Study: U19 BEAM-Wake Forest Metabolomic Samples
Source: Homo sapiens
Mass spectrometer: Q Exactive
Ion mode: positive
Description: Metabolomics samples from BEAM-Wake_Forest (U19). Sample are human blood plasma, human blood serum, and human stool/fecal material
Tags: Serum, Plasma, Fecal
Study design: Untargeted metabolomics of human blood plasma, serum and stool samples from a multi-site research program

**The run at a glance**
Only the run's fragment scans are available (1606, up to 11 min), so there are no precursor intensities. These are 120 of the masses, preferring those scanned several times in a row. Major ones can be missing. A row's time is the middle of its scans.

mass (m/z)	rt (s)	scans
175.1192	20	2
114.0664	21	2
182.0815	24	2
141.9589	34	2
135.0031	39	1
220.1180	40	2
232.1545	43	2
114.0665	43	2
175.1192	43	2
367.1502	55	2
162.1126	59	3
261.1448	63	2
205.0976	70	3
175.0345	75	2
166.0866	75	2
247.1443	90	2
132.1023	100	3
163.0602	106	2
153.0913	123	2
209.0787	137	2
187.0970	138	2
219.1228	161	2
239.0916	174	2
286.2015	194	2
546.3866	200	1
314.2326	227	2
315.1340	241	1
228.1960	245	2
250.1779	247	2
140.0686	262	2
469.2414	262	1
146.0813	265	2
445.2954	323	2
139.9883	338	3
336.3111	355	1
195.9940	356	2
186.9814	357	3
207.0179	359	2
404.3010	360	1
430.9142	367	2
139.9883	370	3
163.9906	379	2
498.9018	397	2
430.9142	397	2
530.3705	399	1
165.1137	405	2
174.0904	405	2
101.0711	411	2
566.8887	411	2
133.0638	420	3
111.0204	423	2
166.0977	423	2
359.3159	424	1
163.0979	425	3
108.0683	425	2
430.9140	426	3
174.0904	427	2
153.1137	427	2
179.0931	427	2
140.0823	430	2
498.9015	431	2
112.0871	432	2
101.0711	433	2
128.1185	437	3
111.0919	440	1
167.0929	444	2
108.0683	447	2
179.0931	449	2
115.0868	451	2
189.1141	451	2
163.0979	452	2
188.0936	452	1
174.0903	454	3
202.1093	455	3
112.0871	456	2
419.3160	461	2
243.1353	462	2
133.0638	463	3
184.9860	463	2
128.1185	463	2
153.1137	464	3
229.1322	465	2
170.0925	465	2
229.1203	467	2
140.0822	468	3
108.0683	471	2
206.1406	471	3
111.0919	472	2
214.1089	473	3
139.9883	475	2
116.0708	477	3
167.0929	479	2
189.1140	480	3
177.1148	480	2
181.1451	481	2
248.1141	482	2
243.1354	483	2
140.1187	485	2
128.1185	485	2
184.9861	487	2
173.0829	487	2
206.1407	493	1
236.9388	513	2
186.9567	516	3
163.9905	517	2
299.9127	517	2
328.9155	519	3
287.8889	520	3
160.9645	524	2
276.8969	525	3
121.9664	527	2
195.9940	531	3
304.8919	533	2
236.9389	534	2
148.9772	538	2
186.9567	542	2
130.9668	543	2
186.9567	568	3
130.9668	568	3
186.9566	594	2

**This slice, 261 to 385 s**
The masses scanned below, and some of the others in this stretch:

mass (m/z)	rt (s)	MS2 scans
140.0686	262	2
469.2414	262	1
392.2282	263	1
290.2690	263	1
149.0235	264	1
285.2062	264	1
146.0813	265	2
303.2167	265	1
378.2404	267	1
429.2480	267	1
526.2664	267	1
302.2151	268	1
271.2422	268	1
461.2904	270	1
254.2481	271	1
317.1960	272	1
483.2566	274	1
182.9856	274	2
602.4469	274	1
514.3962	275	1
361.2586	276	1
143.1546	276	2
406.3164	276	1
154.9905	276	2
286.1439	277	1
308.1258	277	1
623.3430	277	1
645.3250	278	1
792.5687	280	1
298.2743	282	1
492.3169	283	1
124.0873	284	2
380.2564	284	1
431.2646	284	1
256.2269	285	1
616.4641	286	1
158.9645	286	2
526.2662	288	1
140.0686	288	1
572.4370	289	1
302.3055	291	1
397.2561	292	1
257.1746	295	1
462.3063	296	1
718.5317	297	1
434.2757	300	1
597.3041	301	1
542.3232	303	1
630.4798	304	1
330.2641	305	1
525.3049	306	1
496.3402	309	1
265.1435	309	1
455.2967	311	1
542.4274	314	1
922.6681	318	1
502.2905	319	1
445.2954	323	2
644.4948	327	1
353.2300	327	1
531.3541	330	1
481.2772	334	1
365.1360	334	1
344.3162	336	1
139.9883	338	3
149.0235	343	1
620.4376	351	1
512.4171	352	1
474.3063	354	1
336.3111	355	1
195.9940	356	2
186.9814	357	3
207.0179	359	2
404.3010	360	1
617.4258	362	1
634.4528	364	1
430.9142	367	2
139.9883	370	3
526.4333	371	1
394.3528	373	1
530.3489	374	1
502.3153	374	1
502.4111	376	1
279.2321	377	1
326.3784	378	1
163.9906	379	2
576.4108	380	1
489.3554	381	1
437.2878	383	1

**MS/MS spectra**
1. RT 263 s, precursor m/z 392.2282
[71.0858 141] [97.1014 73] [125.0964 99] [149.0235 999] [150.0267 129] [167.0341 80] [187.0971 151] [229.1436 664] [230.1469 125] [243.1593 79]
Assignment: [M+NH4]+ of C18H30O8; best candidate, uncertain: C=C(C)C(=O)OCCOCCOCCOCCOCCOC(=O)C(=C)C. A better scan would help confirm this.
Candidates for C18H30O8 [M+NH4]+, with the chance of each:
  C=C(C)C(=O)OCCOCCOCCOCCOCCOC(=O)C(=C)C 0.66
  something else 0.34
Peak formulas, by exact mass:
  71.0858 C5H11+
  97.1014 C7H13+
  125.0964 C8H13O+
  149.0235 C8H5O3+
  167.0341 C8H7O4+
  187.0971 C9H15O4+
  229.1436 C12H21O4+
  243.1593 C13H23O4+

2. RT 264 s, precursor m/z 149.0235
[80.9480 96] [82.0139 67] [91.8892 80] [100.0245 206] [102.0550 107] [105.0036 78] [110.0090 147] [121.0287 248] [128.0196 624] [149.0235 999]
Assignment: Composition C8H5O3+; not identified further. A better scan would help confirm this.

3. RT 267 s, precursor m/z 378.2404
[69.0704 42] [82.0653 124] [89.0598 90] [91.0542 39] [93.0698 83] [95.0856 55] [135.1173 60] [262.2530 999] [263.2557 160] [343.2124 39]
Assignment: Composition C18H37NO5P+; not identified further. Some main peaks are unassigned, so the spectrum may be mixed.

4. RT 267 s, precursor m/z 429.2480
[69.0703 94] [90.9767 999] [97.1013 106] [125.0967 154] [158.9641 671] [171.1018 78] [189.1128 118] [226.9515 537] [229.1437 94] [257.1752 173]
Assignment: Composition C22H37O8+; not identified further. A better scan would help confirm this. Some main peaks are unassigned, so the spectrum may be mixed.

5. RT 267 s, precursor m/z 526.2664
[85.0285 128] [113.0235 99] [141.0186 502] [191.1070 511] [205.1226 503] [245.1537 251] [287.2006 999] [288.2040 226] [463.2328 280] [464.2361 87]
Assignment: Ion C26H40NO10+, likely [M+NH4]+ of C26H36O10; structure open. Likely class: Prenol lipids.
Peak formulas, by exact mass:
  85.0285 C4H5O2+
  113.0235 C5H5O3+
  141.0186 C6H5O4+
  191.1070 C12H15O2+
  205.1226 C13H17O2+
  245.1537 C16H21O2+
  287.2006 C19H27O2+
  463.2328 C25H35O8+ loss of CH5NO2

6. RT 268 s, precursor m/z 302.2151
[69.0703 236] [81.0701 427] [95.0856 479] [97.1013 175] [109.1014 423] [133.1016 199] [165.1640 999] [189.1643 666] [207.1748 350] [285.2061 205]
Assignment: Ion formula probably C16H32NO2S+.
Peak formulas, by exact mass:
  69.0703 C5H9+
  81.0701 C6H9+
  95.0856 C7H11+
  97.1013 C7H13+
  109.1014 C8H13+
  133.1016 C10H13+
  165.1640 C12H21+
  189.1643 C14H21+
  207.1748 C14H23O+

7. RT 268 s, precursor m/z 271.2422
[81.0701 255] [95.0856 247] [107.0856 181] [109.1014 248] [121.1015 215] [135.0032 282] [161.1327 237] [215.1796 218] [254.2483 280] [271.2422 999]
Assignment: Composition C20H31+; not identified further.
Peak formulas, by exact mass:
  81.0701 C6H9+
  95.0856 C7H11+
  107.0856 C8H11+
  109.1014 C8H13+
  121.1015 C9H13+
  161.1327 C12H17+
  215.1796 C16H23+ loss of C4H8
  271.2422 C20H31+ precursor

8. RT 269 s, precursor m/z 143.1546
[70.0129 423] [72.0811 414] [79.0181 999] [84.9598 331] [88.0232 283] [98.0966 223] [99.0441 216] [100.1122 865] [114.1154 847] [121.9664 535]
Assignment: Ion C8H19N2+, likely [M+H]+ of C8H18N2; structure open. Some main peaks are unassigned, so the spectrum may be mixed.

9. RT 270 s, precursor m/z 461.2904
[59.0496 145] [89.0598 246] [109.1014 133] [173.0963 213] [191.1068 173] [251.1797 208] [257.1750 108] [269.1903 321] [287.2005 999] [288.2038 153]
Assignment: Ion formula probably C27H41O6+.
Peak formulas, by exact mass:
  59.0496 C3H7O+
  109.1014 C8H13+
  173.0963 C12H13O+
  191.1068 C12H15O2+
  251.1797 C19H23+
  257.1750 C14H25O4+
  269.1903 C19H25O+
  287.2005 C19H27O2+

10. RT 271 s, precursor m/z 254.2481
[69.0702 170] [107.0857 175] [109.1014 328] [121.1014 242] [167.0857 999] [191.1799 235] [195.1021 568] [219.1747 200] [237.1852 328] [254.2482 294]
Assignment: Ion formula probably C16H32NO+. Another ion of the same compound would help confirm this. Some main peaks are unassigned, so the spectrum may be mixed.

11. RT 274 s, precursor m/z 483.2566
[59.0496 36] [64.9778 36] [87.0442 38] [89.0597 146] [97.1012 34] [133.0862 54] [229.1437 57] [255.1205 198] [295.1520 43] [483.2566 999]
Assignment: Ion C23H40NaO9+, likely [M+Na]+ of C23H40O9; structure open. A better scan would help confirm this.
Peak formulas, by exact mass:
  59.0496 C3H7O+
  87.0442 C4H7O2+
  89.0597 C4H9O2+
  97.1012 C7H13+
  133.0862 C6H13O3+
  229.1437 C12H21O4+
  255.1205 C11H20NaO5+
  295.1520 C14H24NaO5+
  483.2566 C23H40NaO9+ precursor

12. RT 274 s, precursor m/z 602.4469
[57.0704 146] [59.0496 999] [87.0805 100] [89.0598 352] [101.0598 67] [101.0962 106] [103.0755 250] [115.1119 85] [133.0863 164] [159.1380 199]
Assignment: [M+NH4]+ of C29H60O11; a weak lead is CCCCCOCCOCCOCCOCCOCCOCCOCCOCCOCCOCCOCCCC or something close to it.
Peak formulas, by exact mass:
  57.0704 C4H9+
  59.0496 C3H7O+
  87.0805 C5H11O+
  89.0598 C4H9O2+
  101.0598 C5H9O2+
  101.0962 C6H13O+
  103.0755 C5H11O2+
  115.1119 C7H15O+
  133.0863 C6H13O3+
  159.1380 C9H19O2+

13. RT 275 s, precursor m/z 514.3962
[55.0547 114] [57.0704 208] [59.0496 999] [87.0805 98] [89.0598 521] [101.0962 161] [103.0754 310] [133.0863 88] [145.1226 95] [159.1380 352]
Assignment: Ion formula probably C25H56NO9+.
Peak formulas, by exact mass:
  55.0547 C4H7+
  57.0704 C4H9+
  59.0496 C3H7O+
  87.0805 C5H11O+
  89.0598 C4H9O2+
  101.0962 C6H13O+
  103.0754 C5H11O2+
  133.0863 C6H13O3+
  145.1226 C8H17O2+
  159.1380 C9H19O2+

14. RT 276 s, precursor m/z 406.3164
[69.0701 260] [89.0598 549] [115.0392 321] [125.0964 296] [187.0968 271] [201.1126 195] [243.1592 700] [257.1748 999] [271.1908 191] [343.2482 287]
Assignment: Ion formula probably C21H44NO6+.
Peak formulas, by exact mass:
  69.0701 C5H9+
  115.0392 C5H7O3+
  125.0964 C8H13O+
  187.0968 C9H15O4+
  201.1126 C10H17O4+
  343.2482 C19H35O5+

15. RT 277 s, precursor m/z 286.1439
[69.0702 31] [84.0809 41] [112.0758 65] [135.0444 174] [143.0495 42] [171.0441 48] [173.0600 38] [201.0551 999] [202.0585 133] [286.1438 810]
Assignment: Neutral formula C17H19NO3 ([M+H]+); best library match Piperine, SMILES O=C(C=CC=Cc1ccc2c(c1)OCO2)N1CCCCC1. Belongs to Alkaloids and derivatives.
Peak formulas, by exact mass:
  84.0809 C5H10N+ tetrahydropyridinium (piperidine type)
  112.0758 C6H10NO+ from *C(=O)N1CCCCC1
  135.0444 C8H7O2+
  143.0495 C10H7O+
  171.0441 C11H7O2+
  173.0600 C11H9O2+ from *C=CC=Cc1ccc2c(c1)OCO2
  201.0551 C12H9O3+ from *C(=O)C=CC=Cc1ccc2c(c1)OCO2
  286.1438 C17H20NO3+ precursor

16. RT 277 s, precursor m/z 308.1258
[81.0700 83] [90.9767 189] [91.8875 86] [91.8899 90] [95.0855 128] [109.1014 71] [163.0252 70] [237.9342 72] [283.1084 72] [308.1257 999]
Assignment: Comes out with scan 15, and the two masses fit one molecule, C17H19NO3, as [M+H]+ there and [M+Na]+ here. That would make the ion C17H19NNaO3+.

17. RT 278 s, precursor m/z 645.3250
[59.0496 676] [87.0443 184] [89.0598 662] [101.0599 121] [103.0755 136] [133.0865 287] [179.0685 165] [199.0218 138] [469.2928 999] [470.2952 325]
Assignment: Ion C33H50NaO11+, likely [M+Na]+ of C33H50O11; structure open. Likely class: Steroids and steroid derivatives. Another ion of the same compound would help confirm this.
Peak formulas, by exact mass:
  59.0496 C3H7O+
  87.0443 C4H7O2+
  89.0598 C4H9O2+
  101.0599 C5H9O2+
  103.0755 C5H11O2+
  133.0865 C6H13O3+
  179.0685 C8H12NaO3+
  199.0218 C6H8NaO6+
  469.2928 C27H42NaO5+

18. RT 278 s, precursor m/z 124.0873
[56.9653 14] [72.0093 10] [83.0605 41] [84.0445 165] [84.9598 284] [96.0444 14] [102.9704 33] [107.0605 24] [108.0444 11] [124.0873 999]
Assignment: Ion formula probably C6H10N3+. The call may need more than this one scan.

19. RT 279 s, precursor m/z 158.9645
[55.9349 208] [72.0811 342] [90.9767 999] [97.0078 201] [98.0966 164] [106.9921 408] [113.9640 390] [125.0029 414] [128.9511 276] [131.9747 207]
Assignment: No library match. Formula: undetermined.

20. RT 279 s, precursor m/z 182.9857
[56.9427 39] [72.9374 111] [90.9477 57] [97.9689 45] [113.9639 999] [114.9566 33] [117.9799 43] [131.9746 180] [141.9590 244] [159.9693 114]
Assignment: Reads as inorganic or metal-containing ion.

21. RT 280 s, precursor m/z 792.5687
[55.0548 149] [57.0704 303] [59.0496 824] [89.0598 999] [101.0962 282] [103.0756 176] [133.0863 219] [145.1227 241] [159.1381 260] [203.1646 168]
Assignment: Ion formula probably C38H82NO15+.
Peak formulas, by exact mass:
  55.0548 C4H7+
  57.0704 C4H9+
  59.0496 C3H7O+
  89.0598 C4H9O2+
  101.0962 C6H13O+
  103.0756 C5H11O2+
  133.0863 C6H13O3+
  145.1227 C8H17O2+
  159.1381 C9H19O2+
  203.1646 C11H23O3+

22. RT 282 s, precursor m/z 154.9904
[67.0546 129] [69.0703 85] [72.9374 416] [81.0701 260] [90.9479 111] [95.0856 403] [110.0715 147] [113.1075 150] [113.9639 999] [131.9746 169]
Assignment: Reads as iron adduct ion (FeC4H7N2O+).

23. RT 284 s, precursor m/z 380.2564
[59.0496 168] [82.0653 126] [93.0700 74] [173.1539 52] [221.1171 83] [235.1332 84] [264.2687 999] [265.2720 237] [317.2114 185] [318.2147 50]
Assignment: Probably SPBP 18:1;O2, C18H38NO5P, as [M+H]+. Some main peaks are unassigned, so the spectrum may be mixed.

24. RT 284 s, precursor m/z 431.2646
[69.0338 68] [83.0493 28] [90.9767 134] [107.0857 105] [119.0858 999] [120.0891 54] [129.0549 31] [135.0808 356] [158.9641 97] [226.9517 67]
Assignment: Ion formula probably C22H39O8+. Another ion of the same compound would help confirm this.
Peak formulas, by exact mass:
  69.0338 C4H5O+
  107.0857 C8H11+
  119.0858 C9H11+
  135.0808 C9H11O+

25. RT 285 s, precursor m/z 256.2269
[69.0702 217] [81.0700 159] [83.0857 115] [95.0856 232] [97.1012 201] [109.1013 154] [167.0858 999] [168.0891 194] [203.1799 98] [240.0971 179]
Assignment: Ion formula probably C15H30NO2+. A better scan would help confirm this. Some main peaks are unassigned, so the spectrum may be mixed.

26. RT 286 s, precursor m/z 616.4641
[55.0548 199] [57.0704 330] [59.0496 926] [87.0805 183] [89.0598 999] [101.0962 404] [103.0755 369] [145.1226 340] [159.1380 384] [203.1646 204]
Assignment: [M+NH4]+ of C30H62O11; a weak lead is CCCCCCCCCCOCCOCCOCCOCCOCCOCCOCCOCCOCCOCCO or something close to it. Likely class: Organooxygen compounds.
Peak formulas, by exact mass:
  55.0548 C4H7+
  57.0704 C4H9+
  59.0496 C3H7O+
  87.0805 C5H11O+
  89.0598 C4H9O2+
  101.0962 C6H13O+
  103.0755 C5H11O2+
  145.1226 C8H17O2+
  159.1380 C9H19O2+
  203.1646 C11H23O3+

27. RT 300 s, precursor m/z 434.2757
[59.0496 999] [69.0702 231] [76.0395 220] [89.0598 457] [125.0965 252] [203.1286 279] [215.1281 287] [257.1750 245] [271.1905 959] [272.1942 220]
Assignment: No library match. Candidate ion formulas, none certain: C21H40NO8+ 0.48. Fragments with one fitting formula: 125.0965 C8H13O+, 89.0598 C4H9O2+, 76.0395 C2H6NO2+, 69.0702 C5H9+, 59.0496 C3H7O+. Often a marker: 89.0598 (polyethylene glycol unit); isomers are possible.

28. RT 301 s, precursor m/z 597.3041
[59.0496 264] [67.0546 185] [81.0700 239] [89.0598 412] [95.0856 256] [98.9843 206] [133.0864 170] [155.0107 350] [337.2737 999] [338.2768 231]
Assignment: Probably LPI 18:2, C27H49O12P, as [M+H]+.
Peak formulas, by exact mass:
  59.0496 C3H7O+
  67.0546 C5H7+
  81.0700 C6H9+
  89.0598 C4H9O2+
  95.0856 C7H11+
  98.9843 H4O4P+
  133.0864 C6H13O3+
  155.0107 C3H8O5P+
  337.2737 C21H37O3+

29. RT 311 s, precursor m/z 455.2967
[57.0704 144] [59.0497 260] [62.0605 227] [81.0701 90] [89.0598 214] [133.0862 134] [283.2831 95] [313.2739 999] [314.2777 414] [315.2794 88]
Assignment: Probably LPE 16:0, C21H44NO7P, as [M+H]+. The selected precursor is its M+1 isotope peak.

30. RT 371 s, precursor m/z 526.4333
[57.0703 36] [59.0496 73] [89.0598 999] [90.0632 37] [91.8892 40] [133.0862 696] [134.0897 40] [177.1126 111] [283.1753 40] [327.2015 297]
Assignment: Ion C27H60NO8+, likely [M+NH4]+ of C27H56O8; structure open. Likely class: Organooxygen compounds.
Candidates for C27H56O8 [M+NH4]+, with the chance of each:
  CCCCCCCCCCCCCOCCOCCOCCOCCOCCOCCOCCO 0.19
  CCCCCCCCCCCC(C)OCCOCCOCCOCCOCCOCCOCCO (in silico) 0.10
  something else 0.71
Peak formulas, by exact mass:
  59.0496 C3H7O+
  327.2015 C14H31O8+

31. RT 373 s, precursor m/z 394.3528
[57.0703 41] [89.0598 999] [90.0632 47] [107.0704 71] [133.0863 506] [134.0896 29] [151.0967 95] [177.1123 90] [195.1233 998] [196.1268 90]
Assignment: Ion C21H48NO5+, likely [M+NH4]+ of C21H44O5; structure open. Likely class: Organooxygen compounds.
Candidates for C21H44O5 [M+NH4]+, with the chance of each:
  2-[2-[2-(2-tridecoxyethoxy)ethoxy]ethoxy]ethanol, CCCCCCCCCCCCCOCCOCCOCCOCCO 0.13
  2-[2-[2-(2-tridecan-7-yloxyethoxy)ethoxy]ethoxy]ethanol, CCCCCCC(CCCCCC)OCCOCCOCCOCCO 0.06
  CCCCCCCCCCCC(C)OCCOCCOCCOCCO (in silico) 0.04
  something else 0.77
Peak formulas, by exact mass:
  57.0703 C4H9+
  107.0704 C4H11O3+
  151.0967 C6H15O4+
  195.1233 C8H19O5+

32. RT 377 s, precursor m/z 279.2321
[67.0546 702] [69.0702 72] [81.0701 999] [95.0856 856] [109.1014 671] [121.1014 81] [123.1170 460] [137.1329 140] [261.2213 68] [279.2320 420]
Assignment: Composition C18H31O2+; not identified further.
Peak formulas, by exact mass:
  67.0546 C5H7+
  69.0702 C5H9+
  81.0701 C6H9+
  95.0856 C7H11+
  109.1014 C8H13+
  121.1014 C9H13+
  123.1170 C9H15+
  137.1329 C10H17+
  261.2213 C18H29O+ loss of H2O
  279.2320 C18H31O2+ precursor

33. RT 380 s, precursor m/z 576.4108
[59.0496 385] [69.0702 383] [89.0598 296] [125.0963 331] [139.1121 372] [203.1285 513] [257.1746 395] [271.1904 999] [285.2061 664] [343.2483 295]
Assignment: Ion C30H58NO9+, likely [M+NH4]+ of C30H54O9; structure open.
Peak formulas, by exact mass:
  59.0496 C3H7O+
  69.0702 C5H9+
  89.0598 C4H9O2+
  125.0963 C8H13O+
  139.1121 C9H15O+
  203.1285 C10H19O4+
  257.1746 C14H25O4+
  271.1904 C15H27O4+
  285.2061 C16H29O4+
  343.2483 C19H35O5+

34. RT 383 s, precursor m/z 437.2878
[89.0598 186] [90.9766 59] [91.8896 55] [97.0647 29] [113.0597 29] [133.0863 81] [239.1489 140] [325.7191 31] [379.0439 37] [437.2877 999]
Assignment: Ion C23H42NaO6+, likely [M+Na]+ of C23H42O6; structure open. Likely class: Fatty Acyls. Another ion of the same compound would help confirm this.
Peak formulas, by exact mass:
  97.0647 C6H9O+
  113.0597 C6H9O2+
  239.1489 C10H23O6+
  437.2877 C23H42NaO6+ precursor

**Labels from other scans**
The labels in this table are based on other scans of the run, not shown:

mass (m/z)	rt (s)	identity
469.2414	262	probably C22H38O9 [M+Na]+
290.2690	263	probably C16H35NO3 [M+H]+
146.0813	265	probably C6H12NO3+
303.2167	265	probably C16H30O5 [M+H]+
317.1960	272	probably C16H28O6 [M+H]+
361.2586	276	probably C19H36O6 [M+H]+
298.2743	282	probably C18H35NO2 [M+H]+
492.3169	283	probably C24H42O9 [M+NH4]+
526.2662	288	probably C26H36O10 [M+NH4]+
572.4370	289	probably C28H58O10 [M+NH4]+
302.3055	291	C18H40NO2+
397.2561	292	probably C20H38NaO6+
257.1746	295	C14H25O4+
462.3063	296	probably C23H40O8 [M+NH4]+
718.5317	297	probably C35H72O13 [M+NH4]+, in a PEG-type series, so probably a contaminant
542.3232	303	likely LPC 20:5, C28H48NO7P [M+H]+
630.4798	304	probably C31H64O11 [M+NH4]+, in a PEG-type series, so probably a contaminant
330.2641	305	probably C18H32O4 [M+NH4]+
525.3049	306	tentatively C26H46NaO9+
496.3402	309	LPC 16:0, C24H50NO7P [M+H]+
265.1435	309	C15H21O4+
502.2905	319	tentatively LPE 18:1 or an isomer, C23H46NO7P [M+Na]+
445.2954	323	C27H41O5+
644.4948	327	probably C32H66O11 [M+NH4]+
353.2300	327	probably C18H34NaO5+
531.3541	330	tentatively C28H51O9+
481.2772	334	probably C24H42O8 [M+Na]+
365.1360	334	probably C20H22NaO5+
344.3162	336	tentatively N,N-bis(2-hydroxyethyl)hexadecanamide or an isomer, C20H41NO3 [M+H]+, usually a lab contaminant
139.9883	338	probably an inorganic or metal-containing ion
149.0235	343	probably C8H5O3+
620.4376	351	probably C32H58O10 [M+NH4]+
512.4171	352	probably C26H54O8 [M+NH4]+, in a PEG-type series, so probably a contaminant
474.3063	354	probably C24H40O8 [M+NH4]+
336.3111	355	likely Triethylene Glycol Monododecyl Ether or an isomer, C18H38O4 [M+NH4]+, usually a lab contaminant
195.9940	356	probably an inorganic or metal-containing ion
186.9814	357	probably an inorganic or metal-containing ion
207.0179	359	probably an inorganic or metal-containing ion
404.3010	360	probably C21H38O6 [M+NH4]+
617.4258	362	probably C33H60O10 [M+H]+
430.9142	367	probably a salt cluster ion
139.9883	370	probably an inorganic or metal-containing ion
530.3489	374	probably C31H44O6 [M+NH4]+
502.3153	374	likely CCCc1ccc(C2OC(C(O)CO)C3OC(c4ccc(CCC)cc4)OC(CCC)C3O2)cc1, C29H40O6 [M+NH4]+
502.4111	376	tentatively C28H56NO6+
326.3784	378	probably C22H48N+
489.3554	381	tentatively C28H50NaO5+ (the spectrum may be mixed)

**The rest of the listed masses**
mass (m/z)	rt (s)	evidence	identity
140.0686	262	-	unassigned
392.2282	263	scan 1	tentatively C=C(C)C(=O)OCCOCCOCCOCCOCCOC(=O)C(=C)C, C18H30O8 [M+NH4]+, usually a lab contaminant
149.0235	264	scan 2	probably C8H5O3+
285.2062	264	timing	probably [M+H-H2O]+ of the molecule that gives 303.2167 (C16H30O5)
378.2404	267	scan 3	probably C18H37NO5P+ (the spectrum may be mixed)
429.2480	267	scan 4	probably C22H37O8+ (the spectrum may be mixed)
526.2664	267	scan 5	probably C26H36O10 [M+NH4]+
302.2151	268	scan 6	tentatively C16H32NO2S+
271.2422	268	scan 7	C20H31+
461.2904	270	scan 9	tentatively C27H41O6+
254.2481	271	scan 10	tentatively C16H32NO+ (the spectrum may be mixed)
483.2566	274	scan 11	probably C23H40O9 [M+Na]+
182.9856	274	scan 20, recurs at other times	probably an inorganic or metal-containing ion (perhaps background, or a peak's tail)
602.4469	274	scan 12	tentatively CCCCCOCCOCCOCCOCCOCCOCCOCCOCCOCCOCCOCCCC or an isomer, C29H60O11 [M+NH4]+, usually a lab contaminant
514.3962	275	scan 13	tentatively C25H56NO9+, in a PEG-type series, so probably a contaminant
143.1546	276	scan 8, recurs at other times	probably C8H18N2 [M+H]+ (the spectrum may be mixed) (perhaps background, or a peak's tail)
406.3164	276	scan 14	tentatively C21H44NO6+
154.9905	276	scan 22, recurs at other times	probably an iron adduct ion (perhaps background, or a peak's tail)
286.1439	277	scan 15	putatively Piperine, C17H19NO3 [M+H]+
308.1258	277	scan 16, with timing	probably [M+Na]+ of the molecule that gives 286.1439 (putatively Piperine)
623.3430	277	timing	probably [M+H]+ of the molecule that gives 645.3250 (C33H50O11)
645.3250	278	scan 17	probably C33H50O11 [M+Na]+
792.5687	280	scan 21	tentatively C38H82NO15+
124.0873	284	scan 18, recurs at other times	tentatively C6H10N3+ (perhaps background, or a peak's tail)
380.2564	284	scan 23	likely SPBP 18:1;O2, C18H38NO5P [M+H]+ (the spectrum may be mixed)
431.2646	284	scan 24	tentatively C22H39O8+
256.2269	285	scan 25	tentatively C15H30NO2+ (the spectrum may be mixed)
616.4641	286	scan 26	tentatively CCCCCCCCCCOCCOCCOCCOCCOCCOCCOCCOCCOCCOCCO or an isomer, C30H62O11 [M+NH4]+, usually a lab contaminant
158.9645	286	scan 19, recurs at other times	unassigned (perhaps background, or a peak's tail)
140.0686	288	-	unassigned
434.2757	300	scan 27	unassigned
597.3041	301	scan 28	likely LPI 18:2, C27H49O12P [M+H]+
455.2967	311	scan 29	perhaps an isotope peak of C21H45NO7P+
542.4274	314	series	likely a PEG-type polymer or detergent, in a series with steps of C2H4O
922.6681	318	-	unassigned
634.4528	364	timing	probably [M+NH4]+ of the molecule that gives 617.4258 (C33H60O10)
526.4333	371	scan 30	probably C27H56O8 [M+NH4]+, in a PEG-type series, so probably a contaminant
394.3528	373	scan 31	probably C21H44O5 [M+NH4]+, in a PEG-type series, so probably a contaminant
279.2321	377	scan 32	C18H31O2+
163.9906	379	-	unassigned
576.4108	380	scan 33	probably C30H54O9 [M+NH4]+
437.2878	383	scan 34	probably C23H42O6 [M+Na]+

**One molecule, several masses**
- At 265 s, 2 masses probably come from one molecule, C16H30O5: 303.2167 [M+H]+ and 285.2062 [M+H-H2O]+.
- At 277 s, 2 masses probably come from one molecule, putatively Piperine (C17H19NO3): 286.1439 [M+H]+ and 308.1258 [M+Na]+.
- At 278 s, 2 masses probably come from one molecule, C33H50O11: 645.3250 [M+Na]+ and 623.3430 [M+H]+.
- At 362 s, 2 masses probably come from one molecule, C33H60O10: 617.4258 [M+H]+ and 634.4528 [M+NH4]+.